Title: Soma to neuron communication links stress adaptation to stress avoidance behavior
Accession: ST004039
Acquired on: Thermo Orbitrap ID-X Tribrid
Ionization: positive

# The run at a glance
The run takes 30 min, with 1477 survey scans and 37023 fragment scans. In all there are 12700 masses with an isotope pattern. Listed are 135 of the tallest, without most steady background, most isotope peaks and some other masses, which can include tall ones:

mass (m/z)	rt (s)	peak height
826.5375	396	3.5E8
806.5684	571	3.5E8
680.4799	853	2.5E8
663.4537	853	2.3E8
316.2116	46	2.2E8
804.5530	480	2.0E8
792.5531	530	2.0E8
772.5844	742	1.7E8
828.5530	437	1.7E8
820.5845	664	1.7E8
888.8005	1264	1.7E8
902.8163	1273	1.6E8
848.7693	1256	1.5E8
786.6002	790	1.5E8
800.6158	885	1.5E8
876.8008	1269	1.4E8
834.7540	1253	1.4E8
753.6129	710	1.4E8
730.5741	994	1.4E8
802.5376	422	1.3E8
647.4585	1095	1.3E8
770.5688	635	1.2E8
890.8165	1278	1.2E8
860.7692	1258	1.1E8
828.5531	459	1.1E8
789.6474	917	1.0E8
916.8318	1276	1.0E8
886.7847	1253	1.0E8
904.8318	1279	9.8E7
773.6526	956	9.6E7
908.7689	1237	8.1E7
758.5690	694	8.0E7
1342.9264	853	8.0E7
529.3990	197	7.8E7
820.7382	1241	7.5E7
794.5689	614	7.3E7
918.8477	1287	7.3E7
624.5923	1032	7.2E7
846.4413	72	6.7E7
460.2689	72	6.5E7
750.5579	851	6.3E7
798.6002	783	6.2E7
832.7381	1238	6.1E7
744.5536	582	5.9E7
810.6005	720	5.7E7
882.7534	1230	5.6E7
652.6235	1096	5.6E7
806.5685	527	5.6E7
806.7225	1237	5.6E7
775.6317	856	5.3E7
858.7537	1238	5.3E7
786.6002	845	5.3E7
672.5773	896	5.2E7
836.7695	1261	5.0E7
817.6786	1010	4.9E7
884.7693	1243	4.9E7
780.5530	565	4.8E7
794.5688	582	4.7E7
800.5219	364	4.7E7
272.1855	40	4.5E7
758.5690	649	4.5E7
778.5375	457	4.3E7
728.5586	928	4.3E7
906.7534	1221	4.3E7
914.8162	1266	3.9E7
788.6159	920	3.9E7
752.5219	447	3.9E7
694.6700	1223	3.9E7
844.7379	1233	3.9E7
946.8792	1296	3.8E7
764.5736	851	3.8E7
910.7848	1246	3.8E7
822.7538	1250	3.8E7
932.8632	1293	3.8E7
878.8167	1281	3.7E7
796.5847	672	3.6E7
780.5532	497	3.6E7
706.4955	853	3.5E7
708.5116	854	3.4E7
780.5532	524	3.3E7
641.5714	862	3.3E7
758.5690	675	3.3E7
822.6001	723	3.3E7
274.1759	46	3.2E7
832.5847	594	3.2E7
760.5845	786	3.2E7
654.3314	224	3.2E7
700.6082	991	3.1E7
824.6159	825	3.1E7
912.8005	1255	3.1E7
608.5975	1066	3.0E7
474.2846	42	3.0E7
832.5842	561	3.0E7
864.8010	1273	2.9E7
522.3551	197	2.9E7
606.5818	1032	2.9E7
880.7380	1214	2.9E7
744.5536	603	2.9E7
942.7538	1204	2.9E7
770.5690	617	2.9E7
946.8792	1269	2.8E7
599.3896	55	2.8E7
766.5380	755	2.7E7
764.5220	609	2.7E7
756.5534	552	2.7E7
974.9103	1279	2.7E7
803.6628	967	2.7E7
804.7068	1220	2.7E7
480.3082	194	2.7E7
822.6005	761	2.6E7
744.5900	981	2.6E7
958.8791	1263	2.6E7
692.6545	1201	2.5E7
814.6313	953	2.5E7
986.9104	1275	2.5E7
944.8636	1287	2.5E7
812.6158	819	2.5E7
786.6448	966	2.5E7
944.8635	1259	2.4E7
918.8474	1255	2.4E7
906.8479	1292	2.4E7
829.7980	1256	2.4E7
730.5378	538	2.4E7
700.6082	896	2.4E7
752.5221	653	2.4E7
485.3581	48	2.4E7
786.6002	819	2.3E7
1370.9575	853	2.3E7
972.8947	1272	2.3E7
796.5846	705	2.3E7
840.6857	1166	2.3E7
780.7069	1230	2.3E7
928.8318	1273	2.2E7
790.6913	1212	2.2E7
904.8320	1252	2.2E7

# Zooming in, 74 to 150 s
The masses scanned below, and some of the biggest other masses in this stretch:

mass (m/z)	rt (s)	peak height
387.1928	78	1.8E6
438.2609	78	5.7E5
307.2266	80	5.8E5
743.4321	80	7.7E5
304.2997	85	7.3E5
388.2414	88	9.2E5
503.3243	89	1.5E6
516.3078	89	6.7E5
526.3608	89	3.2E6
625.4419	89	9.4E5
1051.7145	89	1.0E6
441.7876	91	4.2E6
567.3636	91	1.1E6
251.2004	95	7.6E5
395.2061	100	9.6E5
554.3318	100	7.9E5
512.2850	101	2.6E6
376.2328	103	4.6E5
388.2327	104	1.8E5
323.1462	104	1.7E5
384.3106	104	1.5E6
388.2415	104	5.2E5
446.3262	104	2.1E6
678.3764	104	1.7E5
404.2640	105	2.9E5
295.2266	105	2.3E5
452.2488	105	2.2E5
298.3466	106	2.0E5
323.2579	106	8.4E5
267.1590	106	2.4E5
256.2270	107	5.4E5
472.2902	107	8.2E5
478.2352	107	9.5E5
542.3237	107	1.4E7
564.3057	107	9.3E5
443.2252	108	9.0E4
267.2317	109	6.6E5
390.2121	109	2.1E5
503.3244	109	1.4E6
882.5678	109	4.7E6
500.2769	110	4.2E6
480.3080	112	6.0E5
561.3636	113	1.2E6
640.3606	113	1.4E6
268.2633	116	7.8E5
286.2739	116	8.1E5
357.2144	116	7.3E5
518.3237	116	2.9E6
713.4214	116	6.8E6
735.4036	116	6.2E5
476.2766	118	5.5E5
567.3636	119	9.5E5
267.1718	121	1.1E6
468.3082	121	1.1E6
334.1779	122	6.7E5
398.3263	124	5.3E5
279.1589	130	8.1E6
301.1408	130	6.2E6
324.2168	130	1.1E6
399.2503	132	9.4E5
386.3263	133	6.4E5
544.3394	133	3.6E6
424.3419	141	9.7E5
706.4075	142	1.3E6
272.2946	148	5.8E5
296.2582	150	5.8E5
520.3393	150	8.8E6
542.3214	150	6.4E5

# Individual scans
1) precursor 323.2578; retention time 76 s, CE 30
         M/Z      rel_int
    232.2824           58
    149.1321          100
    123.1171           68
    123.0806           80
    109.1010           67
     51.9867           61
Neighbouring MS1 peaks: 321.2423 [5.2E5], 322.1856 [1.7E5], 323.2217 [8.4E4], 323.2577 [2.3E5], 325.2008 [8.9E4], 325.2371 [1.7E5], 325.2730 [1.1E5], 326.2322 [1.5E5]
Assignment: Best ion formula, uncertain: C20H35O3+. Estimated probability 0.86.
Possible structures for C20H34O3 [M+H]+ (probability): Cyclooctatin, CC(C)C1CCC2(C)CC3C(CO)CC(O)C3C(C)(O)CC=C12, p=43%; CC(C)CCCC(C)CCC1C(C)CCCC12CC(=O)OC2=O, p=4%; not listed, p=53%
Assigned peaks: 149.1321 = C11H17+; 123.1171 = C9H15+; 123.0806 = C8H11O+; 109.1010 = C8H13+

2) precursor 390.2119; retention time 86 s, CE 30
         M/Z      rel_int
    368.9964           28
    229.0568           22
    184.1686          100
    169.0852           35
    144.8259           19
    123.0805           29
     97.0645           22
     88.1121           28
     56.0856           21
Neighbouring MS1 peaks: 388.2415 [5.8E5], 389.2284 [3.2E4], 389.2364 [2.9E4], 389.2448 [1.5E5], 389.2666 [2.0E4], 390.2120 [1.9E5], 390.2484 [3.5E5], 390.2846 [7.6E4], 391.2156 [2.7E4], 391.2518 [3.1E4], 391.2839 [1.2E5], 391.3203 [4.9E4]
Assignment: Low-mass fragments fit 123.0805 C8H11O+, 97.0645 C6H9O+, 88.1121 C5H14N+. No formula scored well. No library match. The spectrum may be mixed.

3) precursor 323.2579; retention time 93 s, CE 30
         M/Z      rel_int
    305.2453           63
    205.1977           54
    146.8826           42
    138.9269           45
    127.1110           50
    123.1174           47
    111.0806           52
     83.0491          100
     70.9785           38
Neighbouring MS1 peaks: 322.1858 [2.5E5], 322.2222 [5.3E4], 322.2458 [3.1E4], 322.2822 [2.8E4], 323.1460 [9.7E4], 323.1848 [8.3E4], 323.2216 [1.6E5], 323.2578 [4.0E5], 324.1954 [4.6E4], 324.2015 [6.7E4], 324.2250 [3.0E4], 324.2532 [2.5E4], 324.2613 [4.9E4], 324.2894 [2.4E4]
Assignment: Best ion formula, uncertain: C20H35O3+. A better scan would help confirm this. Estimated probability 0.86.
Assigned peaks: 127.1110 = C8H15O+; 123.1174 = C9H15+; 111.0806 = C7H11O+; 83.0491 = C5H7O+

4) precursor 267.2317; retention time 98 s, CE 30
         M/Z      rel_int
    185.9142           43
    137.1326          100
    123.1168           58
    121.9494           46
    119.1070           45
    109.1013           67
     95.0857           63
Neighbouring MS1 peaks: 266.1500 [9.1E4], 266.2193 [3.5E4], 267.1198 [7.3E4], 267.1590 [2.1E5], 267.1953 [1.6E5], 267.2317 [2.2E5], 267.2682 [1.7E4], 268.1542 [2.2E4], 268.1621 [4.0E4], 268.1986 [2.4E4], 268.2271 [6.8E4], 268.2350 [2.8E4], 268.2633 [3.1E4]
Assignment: Composition C17H31O2+; not identified further. Estimated probability 0.94.
Assigned peaks: 137.1326 = C10H17+; 123.1168 = C9H15+; 119.1070 = C6H15O2+; 109.1013 = C8H13+; 95.0857 = C7H11+

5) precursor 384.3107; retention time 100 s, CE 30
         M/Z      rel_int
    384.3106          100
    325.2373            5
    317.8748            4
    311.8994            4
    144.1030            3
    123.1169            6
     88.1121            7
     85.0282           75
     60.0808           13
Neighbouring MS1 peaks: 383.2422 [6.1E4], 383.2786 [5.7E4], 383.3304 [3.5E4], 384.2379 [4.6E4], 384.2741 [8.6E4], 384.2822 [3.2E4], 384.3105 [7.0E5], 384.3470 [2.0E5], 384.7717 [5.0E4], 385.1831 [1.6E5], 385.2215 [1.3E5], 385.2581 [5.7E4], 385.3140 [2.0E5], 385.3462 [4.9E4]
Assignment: [M+H]+ of CAR 15:1, C22H41NO4 (rule-based lipid annotation). The chain is known only by its carbons and double bonds.
Assigned peaks: 384.3106 = C22H42NO4+ precursor; 325.2373 = C19H33O4+; 123.1169 = C9H15+; 88.1121 = C5H14N+; 85.0282 = C4H5O2+; 60.0808 = C3H10N+

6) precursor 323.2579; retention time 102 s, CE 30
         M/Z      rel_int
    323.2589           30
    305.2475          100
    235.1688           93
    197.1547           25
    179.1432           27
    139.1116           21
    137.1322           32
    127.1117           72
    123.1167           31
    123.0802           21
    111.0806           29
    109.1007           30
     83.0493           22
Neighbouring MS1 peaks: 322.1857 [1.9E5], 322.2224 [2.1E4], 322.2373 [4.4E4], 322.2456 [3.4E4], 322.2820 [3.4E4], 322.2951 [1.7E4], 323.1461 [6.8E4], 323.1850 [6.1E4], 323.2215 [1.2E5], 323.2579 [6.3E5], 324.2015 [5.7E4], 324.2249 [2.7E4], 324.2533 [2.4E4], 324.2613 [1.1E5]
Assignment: Composition C20H35O3+; not identified further. Estimated probability 1.00.
Assigned peaks: 323.2589 = C20H35O3+ precursor; 305.2475 = C20H33O2+; 235.1688 = C15H23O2+; 179.1432 = C12H19O+; 139.1116 = C9H15O+; 137.1322 = C10H17+; 127.1117 = C8H15O+; 123.1167 = C9H15+; 123.0802 = C8H11O+; 111.0806 = C7H11O+; 109.1007 = C8H13+; 83.0493 = C5H7O+

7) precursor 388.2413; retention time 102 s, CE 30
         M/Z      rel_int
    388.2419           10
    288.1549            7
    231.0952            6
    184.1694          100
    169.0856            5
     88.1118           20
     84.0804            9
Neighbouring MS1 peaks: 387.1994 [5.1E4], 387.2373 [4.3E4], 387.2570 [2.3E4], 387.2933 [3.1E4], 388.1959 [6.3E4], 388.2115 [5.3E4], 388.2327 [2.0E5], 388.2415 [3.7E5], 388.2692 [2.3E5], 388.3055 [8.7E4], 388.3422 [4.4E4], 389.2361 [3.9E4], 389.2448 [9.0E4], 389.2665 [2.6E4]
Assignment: Tentative formulas, best first: C22H34N3OS+ 0.57. If right, neutral C22H33N3OS, [M+H]+. Under C22H34N3OS+: fragment formulas: 231.0952 C13H15N2S+, 184.1694 C11H22NO+, 88.1118 C5H14N+, 84.0804 C5H10N+. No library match. The spectrum may be mixed.

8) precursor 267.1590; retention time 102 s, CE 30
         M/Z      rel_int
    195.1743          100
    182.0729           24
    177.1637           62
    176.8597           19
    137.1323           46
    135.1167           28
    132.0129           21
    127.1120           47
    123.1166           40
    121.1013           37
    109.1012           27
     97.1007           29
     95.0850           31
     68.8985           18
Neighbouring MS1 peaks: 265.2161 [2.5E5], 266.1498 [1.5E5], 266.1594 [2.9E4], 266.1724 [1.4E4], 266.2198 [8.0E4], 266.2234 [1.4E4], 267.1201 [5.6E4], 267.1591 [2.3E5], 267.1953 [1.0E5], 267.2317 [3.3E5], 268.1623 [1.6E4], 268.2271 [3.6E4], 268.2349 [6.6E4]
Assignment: Composition C15H23O4+; not identified further. Estimated probability 0.99.
Assigned peaks: 195.1743 = C13H23O+; 177.1637 = C13H21+; 137.1323 = C10H17+; 135.1167 = C10H15+; 127.1120 = C8H15O+; 123.1166 = C9H15+; 121.1013 = C9H13+; 109.1012 = C8H13+; 97.1007 = C7H13+; 95.0850 = C7H11+

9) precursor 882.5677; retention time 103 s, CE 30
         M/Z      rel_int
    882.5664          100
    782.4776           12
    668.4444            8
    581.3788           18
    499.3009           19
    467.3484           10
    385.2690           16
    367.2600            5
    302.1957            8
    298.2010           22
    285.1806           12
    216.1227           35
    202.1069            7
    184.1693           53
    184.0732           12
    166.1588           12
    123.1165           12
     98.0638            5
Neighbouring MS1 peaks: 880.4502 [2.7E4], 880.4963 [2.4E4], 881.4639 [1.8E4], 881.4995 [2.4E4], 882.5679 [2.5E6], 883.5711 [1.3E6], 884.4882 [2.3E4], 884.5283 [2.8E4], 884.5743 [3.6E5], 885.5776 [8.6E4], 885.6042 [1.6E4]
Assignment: Low-mass fragments fit 166.1588 C11H20N+, 123.1165 C9H15+. No formula scored well. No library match.

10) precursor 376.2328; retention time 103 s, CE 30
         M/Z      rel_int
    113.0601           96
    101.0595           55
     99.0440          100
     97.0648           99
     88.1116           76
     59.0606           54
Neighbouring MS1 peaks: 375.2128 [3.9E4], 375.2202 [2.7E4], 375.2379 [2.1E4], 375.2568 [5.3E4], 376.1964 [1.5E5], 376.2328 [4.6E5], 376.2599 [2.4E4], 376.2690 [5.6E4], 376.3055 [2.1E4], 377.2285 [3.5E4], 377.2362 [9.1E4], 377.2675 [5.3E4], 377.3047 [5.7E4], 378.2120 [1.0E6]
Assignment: Best ion formula, uncertain: C18H34NO7+. A better scan would help confirm this. Estimated probability 0.73.
Assigned peaks: 113.0601 = C6H9O2+; 101.0595 = C5H9O2+; 99.0440 = C5H7O2+; 97.0648 = C6H9O+; 88.1116 = C5H14N+

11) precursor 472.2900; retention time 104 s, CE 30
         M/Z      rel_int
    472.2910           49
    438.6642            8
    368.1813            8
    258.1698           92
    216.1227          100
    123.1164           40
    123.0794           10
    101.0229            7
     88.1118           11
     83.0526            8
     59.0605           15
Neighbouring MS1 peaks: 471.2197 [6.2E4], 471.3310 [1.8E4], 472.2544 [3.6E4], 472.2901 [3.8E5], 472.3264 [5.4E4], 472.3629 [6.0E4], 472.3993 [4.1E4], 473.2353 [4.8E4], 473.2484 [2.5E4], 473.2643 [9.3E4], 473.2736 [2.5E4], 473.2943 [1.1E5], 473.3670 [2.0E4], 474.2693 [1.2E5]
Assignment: Tentative formulas, best first: C24H42NO8+ 0.88. Under C24H42NO8+: assigned ions: 258.1698 C13H24NO4+, 216.1227 C10H18NO4+, 123.1164 C9H15+, 123.0794 C8H11O+, 101.0229 C4H5O3+. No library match.

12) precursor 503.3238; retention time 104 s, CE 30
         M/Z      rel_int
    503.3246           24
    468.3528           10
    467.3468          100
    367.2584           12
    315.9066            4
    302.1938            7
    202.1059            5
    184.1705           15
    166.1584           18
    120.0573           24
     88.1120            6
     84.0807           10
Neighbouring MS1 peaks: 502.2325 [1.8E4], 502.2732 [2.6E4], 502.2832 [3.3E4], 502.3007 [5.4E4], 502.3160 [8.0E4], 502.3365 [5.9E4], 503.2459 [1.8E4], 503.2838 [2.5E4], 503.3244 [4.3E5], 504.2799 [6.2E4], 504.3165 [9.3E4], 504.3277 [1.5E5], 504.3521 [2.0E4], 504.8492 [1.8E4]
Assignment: Neutral losses: HCl to 467.3468. Low-mass fragments fit 166.1584 C11H20N+, 88.1120 C5H14N+, 84.0807 C5H10N+. No formula scored well. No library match.

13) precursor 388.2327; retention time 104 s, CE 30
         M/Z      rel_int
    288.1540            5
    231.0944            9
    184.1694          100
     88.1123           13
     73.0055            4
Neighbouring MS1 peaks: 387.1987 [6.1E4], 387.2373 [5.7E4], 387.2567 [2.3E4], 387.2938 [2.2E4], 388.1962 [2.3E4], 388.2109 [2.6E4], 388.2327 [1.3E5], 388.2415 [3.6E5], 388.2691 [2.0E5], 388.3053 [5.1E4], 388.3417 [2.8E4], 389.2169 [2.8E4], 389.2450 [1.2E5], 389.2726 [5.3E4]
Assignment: Best ion formula, uncertain: C19H34NO7+. A better scan would help confirm this. Estimated probability 0.84. The spectrum may be mixed.
Assigned peaks: 184.1694 = C11H22NO+; 88.1123 = C5H14N+

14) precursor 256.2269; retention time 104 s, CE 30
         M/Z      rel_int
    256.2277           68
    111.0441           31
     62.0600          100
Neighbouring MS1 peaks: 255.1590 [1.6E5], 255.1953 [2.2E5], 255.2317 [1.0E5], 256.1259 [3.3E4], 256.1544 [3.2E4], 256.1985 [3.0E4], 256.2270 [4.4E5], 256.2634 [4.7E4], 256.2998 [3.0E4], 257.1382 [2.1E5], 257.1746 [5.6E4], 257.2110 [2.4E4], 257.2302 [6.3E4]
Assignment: Best ion formula, uncertain: C15H30NO2+. Estimated probability 0.68.
Assigned peaks: 256.2277 = C15H30NO2+ precursor; 111.0441 = C6H7O2+; 62.0600 = C2H8NO+

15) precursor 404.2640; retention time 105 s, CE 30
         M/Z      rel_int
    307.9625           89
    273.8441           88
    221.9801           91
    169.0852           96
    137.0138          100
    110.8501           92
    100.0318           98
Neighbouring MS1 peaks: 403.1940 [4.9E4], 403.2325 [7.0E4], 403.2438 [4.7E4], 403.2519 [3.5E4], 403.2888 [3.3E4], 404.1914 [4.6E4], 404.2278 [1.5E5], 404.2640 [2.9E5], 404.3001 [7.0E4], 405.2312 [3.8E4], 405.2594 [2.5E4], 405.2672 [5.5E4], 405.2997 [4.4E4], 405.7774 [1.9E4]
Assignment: Best ion formula, uncertain: C20H38NO7+. A better scan would help confirm this. Some main peaks are unassigned, so the spectrum may be mixed.

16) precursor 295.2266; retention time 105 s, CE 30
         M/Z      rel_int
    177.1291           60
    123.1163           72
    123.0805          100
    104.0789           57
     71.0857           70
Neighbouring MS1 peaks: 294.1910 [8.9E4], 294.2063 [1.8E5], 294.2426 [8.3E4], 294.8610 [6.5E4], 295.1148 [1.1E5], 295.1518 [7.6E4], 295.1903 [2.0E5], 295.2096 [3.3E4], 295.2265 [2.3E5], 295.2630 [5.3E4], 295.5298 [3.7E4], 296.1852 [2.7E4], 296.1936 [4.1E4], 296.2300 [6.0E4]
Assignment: Best ion formula, uncertain: C18H31O3+. Estimated probability 0.85. The spectrum may be mixed.
Assigned peaks: 123.1163 = C9H15+; 123.0805 = C8H11O+; 71.0857 = C5H11+

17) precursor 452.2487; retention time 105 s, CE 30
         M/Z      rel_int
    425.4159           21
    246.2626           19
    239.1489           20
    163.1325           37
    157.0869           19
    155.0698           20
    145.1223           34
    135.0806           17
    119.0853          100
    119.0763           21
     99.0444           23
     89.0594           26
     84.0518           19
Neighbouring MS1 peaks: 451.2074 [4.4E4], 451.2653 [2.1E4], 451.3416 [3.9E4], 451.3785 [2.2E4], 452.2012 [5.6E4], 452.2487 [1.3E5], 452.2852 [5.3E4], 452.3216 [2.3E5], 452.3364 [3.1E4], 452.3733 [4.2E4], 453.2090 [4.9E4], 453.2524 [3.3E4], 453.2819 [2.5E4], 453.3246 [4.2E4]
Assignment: Best ion formula, uncertain: C20H38NO10+. This spectrum alone may not be enough to confirm it. Estimated probability 0.54. The spectrum may be mixed.
Assigned peaks: 239.1489 = C10H23O6+; 163.1325 = C8H19O3+; 155.0698 = C8H11O3+; 145.1223 = C8H17O2+; 135.0806 = C9H11O+; 119.0853 = C9H11+; 99.0444 = C5H7O2+; 89.0594 = C4H9O2+

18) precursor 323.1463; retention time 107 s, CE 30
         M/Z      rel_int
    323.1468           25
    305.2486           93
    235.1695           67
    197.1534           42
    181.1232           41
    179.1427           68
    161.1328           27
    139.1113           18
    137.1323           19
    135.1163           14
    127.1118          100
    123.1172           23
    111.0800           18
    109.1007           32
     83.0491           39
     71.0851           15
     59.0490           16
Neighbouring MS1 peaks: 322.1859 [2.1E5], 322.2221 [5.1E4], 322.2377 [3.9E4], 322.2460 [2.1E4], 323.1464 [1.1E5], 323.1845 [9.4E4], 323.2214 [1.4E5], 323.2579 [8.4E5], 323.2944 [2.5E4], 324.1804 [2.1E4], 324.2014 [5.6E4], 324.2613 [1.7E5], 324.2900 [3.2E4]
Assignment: Best ion formula, uncertain: C15H24NaO6+. This ion alone may not settle the call. Estimated probability 0.71. The spectrum may be mixed.
Assigned peaks: 323.1468 = C15H24NaO6+ precursor; 197.1534 = C12H21O2+; 179.1427 = C12H19O+; 161.1328 = C12H17+; 139.1113 = C9H15O+; 137.1323 = C10H17+; 135.1163 = C10H15+; 127.1118 = C8H15O+; 123.1172 = C9H15+; 111.0800 = C7H11O+; 109.1007 = C8H13+; 83.0491 = C5H7O+; 71.0851 = C5H11+; 59.0490 = C3H7O+

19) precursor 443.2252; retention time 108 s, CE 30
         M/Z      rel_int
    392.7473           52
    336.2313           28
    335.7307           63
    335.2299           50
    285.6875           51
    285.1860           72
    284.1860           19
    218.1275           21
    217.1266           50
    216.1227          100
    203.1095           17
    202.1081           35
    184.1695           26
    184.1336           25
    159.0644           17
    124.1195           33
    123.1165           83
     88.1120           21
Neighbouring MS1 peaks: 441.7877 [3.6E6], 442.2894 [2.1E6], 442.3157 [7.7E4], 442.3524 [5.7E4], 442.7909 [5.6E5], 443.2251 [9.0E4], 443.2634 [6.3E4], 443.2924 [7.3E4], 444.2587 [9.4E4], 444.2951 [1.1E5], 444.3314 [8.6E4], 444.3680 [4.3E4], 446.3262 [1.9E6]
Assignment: Low-mass fragments fit 123.1165 C9H15+, 88.1120 C5H14N+. No formula scored well. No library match. The spectrum may be mixed.

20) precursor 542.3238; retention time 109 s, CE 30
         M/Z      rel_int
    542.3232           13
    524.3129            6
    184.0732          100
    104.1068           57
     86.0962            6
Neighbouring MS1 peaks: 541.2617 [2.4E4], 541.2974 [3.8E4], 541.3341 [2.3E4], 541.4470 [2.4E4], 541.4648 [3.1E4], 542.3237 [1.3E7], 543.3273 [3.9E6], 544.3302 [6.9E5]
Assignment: Lipid: LPC 20:5 (C28H48NO7P, [M+H]+). The chain is known only by its carbons and double bonds.
Assigned peaks: 542.3232 = C28H49NO7P+ precursor; 524.3129 = C28H47NO6P+; 184.0732 = C5H15NO4P+; 104.1068 = C5H14NO+; 86.0962 = C5H12N+

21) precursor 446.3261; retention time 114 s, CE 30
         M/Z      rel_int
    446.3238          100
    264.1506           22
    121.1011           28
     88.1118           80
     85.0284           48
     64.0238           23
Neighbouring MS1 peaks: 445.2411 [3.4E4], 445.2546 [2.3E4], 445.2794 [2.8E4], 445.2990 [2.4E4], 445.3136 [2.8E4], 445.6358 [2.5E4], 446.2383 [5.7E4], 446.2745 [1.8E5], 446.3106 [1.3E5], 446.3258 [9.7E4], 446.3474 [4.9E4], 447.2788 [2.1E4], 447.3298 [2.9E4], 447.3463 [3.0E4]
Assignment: Best ion formula, uncertain: C27H44NO4+. Estimated probability 0.89. The spectrum may be mixed.
Assigned peaks: 446.3238 = C27H44NO4+ precursor; 121.1011 = C9H13+; 88.1118 = C5H14N+; 85.0284 = C4H5O2+

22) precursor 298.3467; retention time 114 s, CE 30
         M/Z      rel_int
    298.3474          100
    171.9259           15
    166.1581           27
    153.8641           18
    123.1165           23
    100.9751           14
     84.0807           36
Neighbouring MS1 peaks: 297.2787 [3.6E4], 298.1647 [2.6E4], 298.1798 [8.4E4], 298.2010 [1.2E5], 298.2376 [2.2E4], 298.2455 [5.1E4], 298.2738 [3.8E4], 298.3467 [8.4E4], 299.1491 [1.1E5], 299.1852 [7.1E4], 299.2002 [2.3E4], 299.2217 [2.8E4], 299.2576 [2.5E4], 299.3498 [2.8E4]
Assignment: Best ion formula, uncertain: C20H44N+. A better scan would help confirm this. The spectrum may be mixed.

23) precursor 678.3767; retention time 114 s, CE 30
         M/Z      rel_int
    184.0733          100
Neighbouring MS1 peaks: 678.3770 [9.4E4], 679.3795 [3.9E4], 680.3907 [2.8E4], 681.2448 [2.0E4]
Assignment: Tentative formulas, best first: C36H57NO9P+ 0.50. If right, neutral C36H56NO9P, [M+H]+. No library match.

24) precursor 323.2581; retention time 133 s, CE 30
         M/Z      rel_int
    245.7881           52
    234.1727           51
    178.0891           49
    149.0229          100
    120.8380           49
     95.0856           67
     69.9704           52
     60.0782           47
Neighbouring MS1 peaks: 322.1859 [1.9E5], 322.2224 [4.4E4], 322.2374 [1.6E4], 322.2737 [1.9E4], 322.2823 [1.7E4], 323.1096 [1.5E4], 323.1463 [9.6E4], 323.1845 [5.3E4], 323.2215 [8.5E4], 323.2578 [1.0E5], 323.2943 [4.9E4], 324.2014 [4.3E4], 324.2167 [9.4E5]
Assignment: Best ion formula, uncertain: C20H35O3+. Some main peaks are unassigned, so the spectrum may be mixed. The spectrum may be mixed.

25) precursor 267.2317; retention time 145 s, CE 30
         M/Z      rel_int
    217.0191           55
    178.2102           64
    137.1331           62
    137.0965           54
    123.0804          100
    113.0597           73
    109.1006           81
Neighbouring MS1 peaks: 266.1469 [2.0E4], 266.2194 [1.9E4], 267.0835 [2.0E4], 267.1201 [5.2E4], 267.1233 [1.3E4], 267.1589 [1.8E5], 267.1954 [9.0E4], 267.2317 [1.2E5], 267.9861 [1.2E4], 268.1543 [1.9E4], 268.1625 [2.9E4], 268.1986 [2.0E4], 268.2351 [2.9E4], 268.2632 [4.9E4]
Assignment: Composition C17H31O2+; not identified further. Estimated probability 0.99.
Possible structures for C17H30O2 [M+H]+ (probability): Hydroprene, CCOC(=O)C=C(C)C=CCC(C)CCCC(C)C, p=46%; Capensifuranone, CCCC(C)CC(C)CC(C)C1OC(=O)C(C)=C1C, p=16%; not listed, p=38%
Assigned peaks: 137.1331 = C10H17+; 137.0965 = C9H13O+; 123.0804 = C8H11O+; 113.0597 = C6H9O2+; 109.1006 = C8H13+

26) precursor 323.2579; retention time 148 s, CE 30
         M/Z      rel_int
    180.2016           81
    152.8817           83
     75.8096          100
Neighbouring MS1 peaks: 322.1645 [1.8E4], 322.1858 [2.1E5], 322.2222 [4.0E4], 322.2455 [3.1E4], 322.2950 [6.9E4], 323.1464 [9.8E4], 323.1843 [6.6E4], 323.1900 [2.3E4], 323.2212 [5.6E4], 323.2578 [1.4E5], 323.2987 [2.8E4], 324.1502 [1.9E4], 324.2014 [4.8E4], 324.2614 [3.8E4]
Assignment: Best ion formula, uncertain: C20H35O3+. A better scan would help confirm this. Some main peaks are unassigned, so the spectrum may be mixed. The spectrum may be mixed.

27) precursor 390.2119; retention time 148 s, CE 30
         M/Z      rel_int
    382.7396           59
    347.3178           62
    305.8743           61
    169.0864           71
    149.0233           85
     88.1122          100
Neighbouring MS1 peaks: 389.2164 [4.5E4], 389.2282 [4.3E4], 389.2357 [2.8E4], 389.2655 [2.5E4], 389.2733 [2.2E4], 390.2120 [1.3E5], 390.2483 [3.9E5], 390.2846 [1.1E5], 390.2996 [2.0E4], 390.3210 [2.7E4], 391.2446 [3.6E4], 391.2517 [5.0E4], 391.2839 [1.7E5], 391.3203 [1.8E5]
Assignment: Best ion formula, uncertain: C18H32NO8+. A better scan would help confirm this. Estimated probability 0.80. The spectrum may be mixed.
Assigned peaks: 169.0864 = C9H13O3+; 149.0233 = C8H5O3+

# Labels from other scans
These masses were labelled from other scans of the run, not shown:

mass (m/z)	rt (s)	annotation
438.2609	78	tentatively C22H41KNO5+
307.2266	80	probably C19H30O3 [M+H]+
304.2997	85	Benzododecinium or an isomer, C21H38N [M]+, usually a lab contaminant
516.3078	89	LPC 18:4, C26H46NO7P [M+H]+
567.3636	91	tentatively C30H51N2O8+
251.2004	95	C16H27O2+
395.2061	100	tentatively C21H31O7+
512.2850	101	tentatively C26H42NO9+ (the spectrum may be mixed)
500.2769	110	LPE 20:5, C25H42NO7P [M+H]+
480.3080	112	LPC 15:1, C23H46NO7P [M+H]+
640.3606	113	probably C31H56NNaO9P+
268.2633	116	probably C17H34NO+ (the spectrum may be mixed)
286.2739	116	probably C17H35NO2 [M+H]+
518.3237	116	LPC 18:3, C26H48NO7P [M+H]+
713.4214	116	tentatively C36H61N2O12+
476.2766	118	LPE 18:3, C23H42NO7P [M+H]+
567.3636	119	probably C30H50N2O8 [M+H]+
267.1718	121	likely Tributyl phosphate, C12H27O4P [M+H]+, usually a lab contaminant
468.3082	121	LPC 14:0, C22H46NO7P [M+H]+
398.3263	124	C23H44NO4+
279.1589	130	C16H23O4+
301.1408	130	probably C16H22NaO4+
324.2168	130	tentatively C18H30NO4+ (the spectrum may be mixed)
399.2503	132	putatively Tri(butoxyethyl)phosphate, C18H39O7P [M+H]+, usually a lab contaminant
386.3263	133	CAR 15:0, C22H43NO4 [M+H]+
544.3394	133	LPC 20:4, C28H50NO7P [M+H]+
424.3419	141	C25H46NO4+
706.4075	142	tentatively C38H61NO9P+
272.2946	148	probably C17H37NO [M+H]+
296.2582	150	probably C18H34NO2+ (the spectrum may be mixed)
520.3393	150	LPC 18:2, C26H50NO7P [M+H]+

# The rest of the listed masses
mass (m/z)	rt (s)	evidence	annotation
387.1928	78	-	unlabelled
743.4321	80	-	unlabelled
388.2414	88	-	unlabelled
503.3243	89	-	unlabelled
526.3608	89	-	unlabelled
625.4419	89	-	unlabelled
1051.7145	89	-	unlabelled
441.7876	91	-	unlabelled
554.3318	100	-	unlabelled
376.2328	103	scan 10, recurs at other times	tentatively C18H34NO7+ (perhaps background, or a peak's tail)
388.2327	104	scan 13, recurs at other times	tentatively C19H34NO7+ (the spectrum may be mixed) (perhaps background, or a peak's tail)
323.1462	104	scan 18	tentatively C15H24NaO6+ (the spectrum may be mixed)
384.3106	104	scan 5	CAR 15:1, C22H41NO4 [M+H]+
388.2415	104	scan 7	unlabelled
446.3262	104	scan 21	tentatively C27H44NO4+ (the spectrum may be mixed)
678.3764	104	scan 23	unlabelled
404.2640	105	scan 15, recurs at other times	tentatively C20H38NO7+ (the spectrum may be mixed) (perhaps background, or a peak's tail)
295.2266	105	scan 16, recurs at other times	tentatively C18H31O3+ (the spectrum may be mixed) (perhaps background, or a peak's tail)
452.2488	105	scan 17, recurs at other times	tentatively C20H38NO10+ (the spectrum may be mixed) (perhaps background, or a peak's tail)
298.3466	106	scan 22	tentatively C20H44N+ (the spectrum may be mixed)
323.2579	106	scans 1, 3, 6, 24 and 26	tentatively C20H35O3+
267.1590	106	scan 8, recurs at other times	C15H23O4+ (perhaps background, or a peak's tail)
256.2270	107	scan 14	tentatively C15H30NO2+
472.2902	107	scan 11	unlabelled
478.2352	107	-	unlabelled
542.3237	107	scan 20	LPC 20:5, C28H48NO7P [M+H]+
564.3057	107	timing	probably [M+Na]+ of the molecule that gives 542.3237 (LPC 20:5)
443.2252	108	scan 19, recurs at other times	unlabelled (perhaps background, or a peak's tail)
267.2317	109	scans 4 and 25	C17H31O2+
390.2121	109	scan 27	tentatively C18H32NO8+ (the spectrum may be mixed)
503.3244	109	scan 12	unlabelled
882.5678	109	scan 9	unlabelled
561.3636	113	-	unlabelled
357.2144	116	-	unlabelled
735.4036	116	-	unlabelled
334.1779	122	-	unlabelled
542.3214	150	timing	probably [M+Na]+ of the molecule that gives 520.3393 (LPC 18:2)

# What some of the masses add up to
- At 107 s, 2 masses probably come from one molecule, LPC 20:5 (C28H48NO7P): 542.3237 [M+H]+ and 564.3057 [M+Na]+.
- At 150 s, 2 masses probably come from one molecule, LPC 18:2 (C26H50NO7P): 520.3393 [M+H]+ and 542.3214 [M+Na]+.